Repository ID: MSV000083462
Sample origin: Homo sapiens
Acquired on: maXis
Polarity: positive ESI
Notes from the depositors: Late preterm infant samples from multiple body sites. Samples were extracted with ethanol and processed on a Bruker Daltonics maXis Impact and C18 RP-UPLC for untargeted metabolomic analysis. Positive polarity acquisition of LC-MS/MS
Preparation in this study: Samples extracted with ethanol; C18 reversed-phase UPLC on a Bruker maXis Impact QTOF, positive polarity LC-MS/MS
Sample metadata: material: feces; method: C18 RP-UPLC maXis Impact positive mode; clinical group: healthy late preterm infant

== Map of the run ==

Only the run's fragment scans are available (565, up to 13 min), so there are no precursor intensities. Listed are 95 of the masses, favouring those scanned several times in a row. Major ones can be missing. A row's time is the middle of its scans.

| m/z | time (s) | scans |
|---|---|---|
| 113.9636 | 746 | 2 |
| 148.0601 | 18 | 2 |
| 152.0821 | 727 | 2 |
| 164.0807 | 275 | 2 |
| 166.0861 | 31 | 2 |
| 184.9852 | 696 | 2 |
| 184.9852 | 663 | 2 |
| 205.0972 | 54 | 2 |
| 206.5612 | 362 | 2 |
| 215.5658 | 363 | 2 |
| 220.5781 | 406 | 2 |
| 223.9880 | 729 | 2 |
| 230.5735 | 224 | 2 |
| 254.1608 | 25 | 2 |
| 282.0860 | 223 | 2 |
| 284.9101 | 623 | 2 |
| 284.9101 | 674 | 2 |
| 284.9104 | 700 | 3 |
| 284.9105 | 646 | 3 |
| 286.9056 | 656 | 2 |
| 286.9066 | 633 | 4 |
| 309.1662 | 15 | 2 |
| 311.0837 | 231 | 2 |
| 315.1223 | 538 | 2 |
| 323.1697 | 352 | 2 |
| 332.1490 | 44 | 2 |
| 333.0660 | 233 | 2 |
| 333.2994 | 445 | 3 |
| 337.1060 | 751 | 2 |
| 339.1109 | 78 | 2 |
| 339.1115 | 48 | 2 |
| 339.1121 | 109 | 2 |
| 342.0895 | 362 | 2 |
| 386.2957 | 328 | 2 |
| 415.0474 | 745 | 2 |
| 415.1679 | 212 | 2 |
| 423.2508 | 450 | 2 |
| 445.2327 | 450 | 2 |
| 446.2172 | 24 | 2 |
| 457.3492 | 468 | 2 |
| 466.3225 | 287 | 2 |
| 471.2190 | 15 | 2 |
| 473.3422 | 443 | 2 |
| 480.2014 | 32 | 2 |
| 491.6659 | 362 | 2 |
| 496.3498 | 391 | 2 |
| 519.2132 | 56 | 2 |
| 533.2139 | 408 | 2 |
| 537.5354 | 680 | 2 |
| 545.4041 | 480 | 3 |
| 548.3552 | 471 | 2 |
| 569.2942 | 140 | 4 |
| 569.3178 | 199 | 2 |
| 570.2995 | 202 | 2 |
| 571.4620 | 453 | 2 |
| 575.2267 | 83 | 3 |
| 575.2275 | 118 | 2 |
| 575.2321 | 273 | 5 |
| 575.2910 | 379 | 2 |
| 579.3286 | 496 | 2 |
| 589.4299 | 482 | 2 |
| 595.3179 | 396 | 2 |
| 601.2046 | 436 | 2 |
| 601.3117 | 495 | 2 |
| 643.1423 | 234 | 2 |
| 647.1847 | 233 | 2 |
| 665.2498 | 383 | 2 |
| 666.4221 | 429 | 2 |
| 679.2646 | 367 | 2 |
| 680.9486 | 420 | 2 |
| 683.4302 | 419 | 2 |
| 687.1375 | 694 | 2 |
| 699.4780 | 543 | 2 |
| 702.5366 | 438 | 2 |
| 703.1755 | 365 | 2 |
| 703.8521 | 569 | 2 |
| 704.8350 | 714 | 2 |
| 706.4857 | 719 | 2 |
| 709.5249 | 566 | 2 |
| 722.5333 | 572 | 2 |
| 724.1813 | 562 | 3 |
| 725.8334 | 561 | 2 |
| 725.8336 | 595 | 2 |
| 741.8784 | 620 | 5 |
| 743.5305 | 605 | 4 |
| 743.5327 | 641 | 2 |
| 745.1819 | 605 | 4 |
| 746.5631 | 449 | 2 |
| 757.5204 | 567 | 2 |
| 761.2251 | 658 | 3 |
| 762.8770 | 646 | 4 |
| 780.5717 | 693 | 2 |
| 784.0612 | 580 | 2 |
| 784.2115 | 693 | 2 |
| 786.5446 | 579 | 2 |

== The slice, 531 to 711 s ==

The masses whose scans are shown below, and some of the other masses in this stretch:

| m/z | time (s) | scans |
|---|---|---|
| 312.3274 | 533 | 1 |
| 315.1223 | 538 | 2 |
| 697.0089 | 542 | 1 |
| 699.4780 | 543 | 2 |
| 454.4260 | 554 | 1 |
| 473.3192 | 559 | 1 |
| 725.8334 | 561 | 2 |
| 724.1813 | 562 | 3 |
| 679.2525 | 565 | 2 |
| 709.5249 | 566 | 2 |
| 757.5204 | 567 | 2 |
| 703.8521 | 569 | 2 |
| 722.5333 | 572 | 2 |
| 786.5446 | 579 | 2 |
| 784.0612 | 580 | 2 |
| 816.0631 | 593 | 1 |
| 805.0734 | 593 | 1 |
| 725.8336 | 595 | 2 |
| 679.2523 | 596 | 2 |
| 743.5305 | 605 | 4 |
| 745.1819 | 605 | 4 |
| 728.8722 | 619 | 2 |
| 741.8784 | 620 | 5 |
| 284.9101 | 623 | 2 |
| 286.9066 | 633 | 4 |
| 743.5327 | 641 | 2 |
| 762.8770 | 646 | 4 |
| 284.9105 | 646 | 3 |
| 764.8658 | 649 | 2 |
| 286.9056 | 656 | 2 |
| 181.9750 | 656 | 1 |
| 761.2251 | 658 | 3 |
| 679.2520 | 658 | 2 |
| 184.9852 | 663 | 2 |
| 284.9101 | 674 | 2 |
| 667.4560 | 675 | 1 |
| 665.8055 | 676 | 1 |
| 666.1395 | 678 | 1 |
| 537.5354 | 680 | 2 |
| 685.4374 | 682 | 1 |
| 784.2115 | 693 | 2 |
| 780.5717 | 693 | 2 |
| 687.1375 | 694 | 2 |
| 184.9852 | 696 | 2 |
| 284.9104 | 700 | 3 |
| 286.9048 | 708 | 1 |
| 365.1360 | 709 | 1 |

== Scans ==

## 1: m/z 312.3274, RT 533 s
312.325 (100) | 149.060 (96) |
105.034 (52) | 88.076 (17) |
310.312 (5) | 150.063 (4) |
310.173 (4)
The ion is C20H42NO+. This scan alone may not settle the call.

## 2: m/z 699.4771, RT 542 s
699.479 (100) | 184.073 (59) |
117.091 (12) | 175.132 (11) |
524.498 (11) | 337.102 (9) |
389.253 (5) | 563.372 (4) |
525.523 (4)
Ion formula probably C38H69NO8P+. The selected precursor is its M+1 isotope peak.

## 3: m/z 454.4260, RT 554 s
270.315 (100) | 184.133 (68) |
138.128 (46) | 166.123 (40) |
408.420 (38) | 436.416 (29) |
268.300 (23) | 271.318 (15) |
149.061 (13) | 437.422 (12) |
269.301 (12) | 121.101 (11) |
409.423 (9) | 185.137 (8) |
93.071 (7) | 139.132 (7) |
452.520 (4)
Tentatively 10-(octadecylamino)-10-oxodecanoic acid, CCCCCCCCCCCCCCCCCCNC(=O)CCCCCCCCC(=O)O or a related isomer (C28H55NO3, [M+H]+). Class: Fatty Acyls. This scan alone may not settle the call.
Peak assignments: 93.071 C7H9+; 121.101 C9H13+; 138.128 C9H16N+; 166.123 C10H16NO+; 184.133 C10H18NO2+; 268.300 C18H38N+; 270.315 C18H40N+; 408.420 C27H54NO+ loss of CH2O2; 436.416 C28H54NO2+ loss of H2O

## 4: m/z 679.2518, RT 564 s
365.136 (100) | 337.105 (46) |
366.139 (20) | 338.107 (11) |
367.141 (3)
Formula candidates: C40H39O10+ 0.12.

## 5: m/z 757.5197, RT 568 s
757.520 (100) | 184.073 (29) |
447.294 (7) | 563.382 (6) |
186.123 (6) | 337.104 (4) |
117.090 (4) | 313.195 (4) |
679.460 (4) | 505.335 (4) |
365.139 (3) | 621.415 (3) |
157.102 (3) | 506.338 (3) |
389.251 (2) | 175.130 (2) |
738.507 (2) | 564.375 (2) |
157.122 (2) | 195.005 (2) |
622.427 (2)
Ion formula probably C42H75N2NaO6P+. This ion alone may not settle the call.
Peak assignments: 117.090 C6H13O2+; 157.102 C12H13+; 157.122 C9H17O2+; 564.375 C30H56NNaO5P+; 757.520 C42H75N2NaO6P+ precursor

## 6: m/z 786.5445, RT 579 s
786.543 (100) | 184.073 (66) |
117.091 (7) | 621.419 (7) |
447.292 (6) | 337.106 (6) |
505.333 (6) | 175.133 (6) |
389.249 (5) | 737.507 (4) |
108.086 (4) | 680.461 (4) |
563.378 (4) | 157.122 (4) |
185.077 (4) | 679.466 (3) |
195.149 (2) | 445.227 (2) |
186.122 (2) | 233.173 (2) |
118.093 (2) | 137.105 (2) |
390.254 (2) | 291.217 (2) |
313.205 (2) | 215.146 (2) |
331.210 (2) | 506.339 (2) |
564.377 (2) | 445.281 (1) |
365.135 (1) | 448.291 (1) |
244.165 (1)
Ion formula probably C44H78NNaO7P+. This ion alone may not settle the call.
Peak assignments: 117.091 C6H13O2+; 157.122 C9H17O2+; 175.133 C9H19O3+; 786.543 C44H78NNaO7P+ precursor

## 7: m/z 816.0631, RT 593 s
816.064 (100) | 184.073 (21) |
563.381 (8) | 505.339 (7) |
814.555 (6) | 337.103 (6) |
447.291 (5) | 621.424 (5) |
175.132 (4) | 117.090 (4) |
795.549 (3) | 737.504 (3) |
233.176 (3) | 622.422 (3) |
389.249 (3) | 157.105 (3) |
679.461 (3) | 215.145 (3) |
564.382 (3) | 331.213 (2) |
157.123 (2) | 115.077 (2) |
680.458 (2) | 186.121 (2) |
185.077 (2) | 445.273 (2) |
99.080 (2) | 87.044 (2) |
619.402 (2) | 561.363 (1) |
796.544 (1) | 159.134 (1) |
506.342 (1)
By mass alone: 115.077 C6H11O2+, 87.044 C4H7O2+.

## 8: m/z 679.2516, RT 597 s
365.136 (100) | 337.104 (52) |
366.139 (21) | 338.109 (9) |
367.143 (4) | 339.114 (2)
Formula candidates: C40H39O10+ 0.11.

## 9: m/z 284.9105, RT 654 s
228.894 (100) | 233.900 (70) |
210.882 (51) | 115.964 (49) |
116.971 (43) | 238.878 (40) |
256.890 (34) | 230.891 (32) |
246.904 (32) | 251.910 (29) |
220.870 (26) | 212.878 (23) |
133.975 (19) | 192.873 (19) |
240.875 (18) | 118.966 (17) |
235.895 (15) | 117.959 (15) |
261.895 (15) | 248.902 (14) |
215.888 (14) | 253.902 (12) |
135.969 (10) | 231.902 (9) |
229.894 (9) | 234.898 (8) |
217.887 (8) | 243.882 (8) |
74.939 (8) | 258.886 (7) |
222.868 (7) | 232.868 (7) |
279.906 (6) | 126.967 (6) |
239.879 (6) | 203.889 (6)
Reads as inorganic or metal-containing ion.

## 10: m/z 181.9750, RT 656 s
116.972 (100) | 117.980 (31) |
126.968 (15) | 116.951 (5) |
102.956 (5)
Reads as inorganic or metal-containing ion.

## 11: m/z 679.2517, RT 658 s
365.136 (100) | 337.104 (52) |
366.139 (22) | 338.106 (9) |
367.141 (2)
Formula candidates: C40H39O10+ 0.11.

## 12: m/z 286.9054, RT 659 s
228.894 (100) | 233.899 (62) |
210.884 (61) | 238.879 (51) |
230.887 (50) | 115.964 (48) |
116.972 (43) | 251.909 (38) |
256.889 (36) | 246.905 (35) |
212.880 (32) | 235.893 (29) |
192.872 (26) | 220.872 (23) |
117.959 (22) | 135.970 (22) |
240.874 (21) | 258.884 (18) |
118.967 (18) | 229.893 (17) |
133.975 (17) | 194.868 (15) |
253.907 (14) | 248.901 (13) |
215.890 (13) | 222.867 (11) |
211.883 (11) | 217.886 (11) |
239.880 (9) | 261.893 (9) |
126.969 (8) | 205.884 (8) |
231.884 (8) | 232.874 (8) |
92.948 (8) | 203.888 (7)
Reads as inorganic or metal-containing ion.

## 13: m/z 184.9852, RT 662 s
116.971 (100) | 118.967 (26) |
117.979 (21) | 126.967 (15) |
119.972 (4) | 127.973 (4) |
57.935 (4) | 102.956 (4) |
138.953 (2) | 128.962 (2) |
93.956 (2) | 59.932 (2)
Reads as inorganic or metal-containing ion.

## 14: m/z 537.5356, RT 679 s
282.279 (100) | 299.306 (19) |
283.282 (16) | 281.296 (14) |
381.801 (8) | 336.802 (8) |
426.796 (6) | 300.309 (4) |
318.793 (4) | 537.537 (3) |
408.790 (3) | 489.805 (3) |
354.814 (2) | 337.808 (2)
Tentatively N-[2-(hexadecanoylamino)ethyl]hexadecanamide, CCCCCCCCCCCCCCCC(=O)NCCNC(=O)CCCCCCCCCCCCCCC or a related isomer (C34H68N2O2, [M+H]+). Class: Fatty Acyls. This scan alone may not settle the call.
Peak assignments: 281.296 C18H37N2+; 282.279 C18H36NO+; 299.306 C18H39N2O+; 537.537 C34H69N2O2+ precursor

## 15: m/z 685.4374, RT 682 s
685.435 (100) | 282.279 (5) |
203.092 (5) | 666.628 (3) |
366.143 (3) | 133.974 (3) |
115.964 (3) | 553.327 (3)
Ion formula probably C42H63NaO4P+. This ion alone may not settle the call.

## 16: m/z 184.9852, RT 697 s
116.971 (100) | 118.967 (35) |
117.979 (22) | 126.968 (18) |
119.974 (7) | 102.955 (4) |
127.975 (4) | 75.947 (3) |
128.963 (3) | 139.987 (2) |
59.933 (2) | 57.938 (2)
Reads as inorganic or metal-containing ion.

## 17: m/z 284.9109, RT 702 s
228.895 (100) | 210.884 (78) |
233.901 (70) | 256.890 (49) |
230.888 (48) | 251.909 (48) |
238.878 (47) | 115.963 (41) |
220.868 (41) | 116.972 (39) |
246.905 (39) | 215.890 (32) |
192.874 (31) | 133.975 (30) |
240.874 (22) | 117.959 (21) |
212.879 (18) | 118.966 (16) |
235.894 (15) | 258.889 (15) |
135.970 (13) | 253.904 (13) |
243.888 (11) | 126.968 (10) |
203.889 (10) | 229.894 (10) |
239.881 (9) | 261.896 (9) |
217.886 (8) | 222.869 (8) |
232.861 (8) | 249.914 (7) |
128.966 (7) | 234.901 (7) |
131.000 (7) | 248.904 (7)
Reads as inorganic or metal-containing ion.

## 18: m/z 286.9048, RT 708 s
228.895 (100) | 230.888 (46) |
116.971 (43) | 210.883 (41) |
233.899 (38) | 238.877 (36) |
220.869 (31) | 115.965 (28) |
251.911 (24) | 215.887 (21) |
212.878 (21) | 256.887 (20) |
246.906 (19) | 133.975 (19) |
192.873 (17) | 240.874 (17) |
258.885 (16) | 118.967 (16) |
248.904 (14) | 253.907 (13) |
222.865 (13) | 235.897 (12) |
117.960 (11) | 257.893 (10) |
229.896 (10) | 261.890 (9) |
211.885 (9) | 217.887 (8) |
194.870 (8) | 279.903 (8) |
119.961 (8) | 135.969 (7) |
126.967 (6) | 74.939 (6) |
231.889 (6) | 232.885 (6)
Reads as inorganic or metal-containing ion.

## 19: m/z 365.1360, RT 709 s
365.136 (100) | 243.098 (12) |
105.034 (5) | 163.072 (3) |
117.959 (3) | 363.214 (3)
Ion formula probably C20H22NaO5+.
Peak assignments: 105.034 C7H5O+; 163.072 C8H12NaO2+; 243.098 C13H16NaO3+; 365.136 C20H22NaO5+ precursor

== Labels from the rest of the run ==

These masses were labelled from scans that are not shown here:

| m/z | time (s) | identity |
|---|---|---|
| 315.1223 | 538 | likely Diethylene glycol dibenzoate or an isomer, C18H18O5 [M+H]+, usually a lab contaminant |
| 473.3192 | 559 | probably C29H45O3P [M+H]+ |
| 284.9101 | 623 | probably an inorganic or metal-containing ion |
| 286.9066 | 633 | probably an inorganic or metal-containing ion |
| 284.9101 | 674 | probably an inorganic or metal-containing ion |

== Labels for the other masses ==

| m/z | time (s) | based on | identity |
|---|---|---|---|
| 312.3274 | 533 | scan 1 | probably C20H42NO+ |
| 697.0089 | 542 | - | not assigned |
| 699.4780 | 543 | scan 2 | perhaps an isotope peak of C38H69NO8P+ |
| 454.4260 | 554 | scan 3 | tentatively 10-(octadecylamino)-10-oxodecanoic acid or an isomer, C28H55NO3 [M+H]+, usually a lab contaminant |
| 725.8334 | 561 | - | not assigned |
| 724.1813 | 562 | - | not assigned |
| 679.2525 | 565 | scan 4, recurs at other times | not assigned (perhaps background, or a peak's tail) |
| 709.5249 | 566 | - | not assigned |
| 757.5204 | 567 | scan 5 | tentatively C42H75N2NaO6P+ |
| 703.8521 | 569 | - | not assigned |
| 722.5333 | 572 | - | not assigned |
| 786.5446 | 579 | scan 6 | tentatively C44H78NNaO7P+ |
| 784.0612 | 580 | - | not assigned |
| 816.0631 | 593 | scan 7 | not assigned |
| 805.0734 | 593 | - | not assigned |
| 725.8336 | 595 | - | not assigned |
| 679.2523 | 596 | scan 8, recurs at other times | not assigned (perhaps background, or a peak's tail) |
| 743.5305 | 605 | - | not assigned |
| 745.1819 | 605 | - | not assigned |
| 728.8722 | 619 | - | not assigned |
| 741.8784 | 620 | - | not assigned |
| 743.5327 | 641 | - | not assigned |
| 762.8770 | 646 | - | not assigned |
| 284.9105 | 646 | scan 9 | probably an inorganic or metal-containing ion |
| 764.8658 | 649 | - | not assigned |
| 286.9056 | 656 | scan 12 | probably an inorganic or metal-containing ion |
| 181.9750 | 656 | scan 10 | probably an inorganic or metal-containing ion |
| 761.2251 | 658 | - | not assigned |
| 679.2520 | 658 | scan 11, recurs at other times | not assigned (perhaps background, or a peak's tail) |
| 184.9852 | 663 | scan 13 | probably an inorganic or metal-containing ion |
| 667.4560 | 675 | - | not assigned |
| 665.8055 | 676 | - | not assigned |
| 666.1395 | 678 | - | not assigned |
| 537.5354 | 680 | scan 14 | tentatively N-[2-(hexadecanoylamino)ethyl]hexadecanamide or an isomer, C34H68N2O2 [M+H]+, usually a lab contaminant |
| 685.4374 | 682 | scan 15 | tentatively C42H63NaO4P+ |
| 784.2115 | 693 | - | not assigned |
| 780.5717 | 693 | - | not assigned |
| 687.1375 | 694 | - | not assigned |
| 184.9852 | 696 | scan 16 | probably an inorganic or metal-containing ion |
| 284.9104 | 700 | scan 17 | probably an inorganic or metal-containing ion |
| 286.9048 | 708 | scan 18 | probably an inorganic or metal-containing ion |
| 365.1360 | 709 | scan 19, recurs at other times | tentatively C20H22NaO5+ (perhaps background, or a peak's tail) |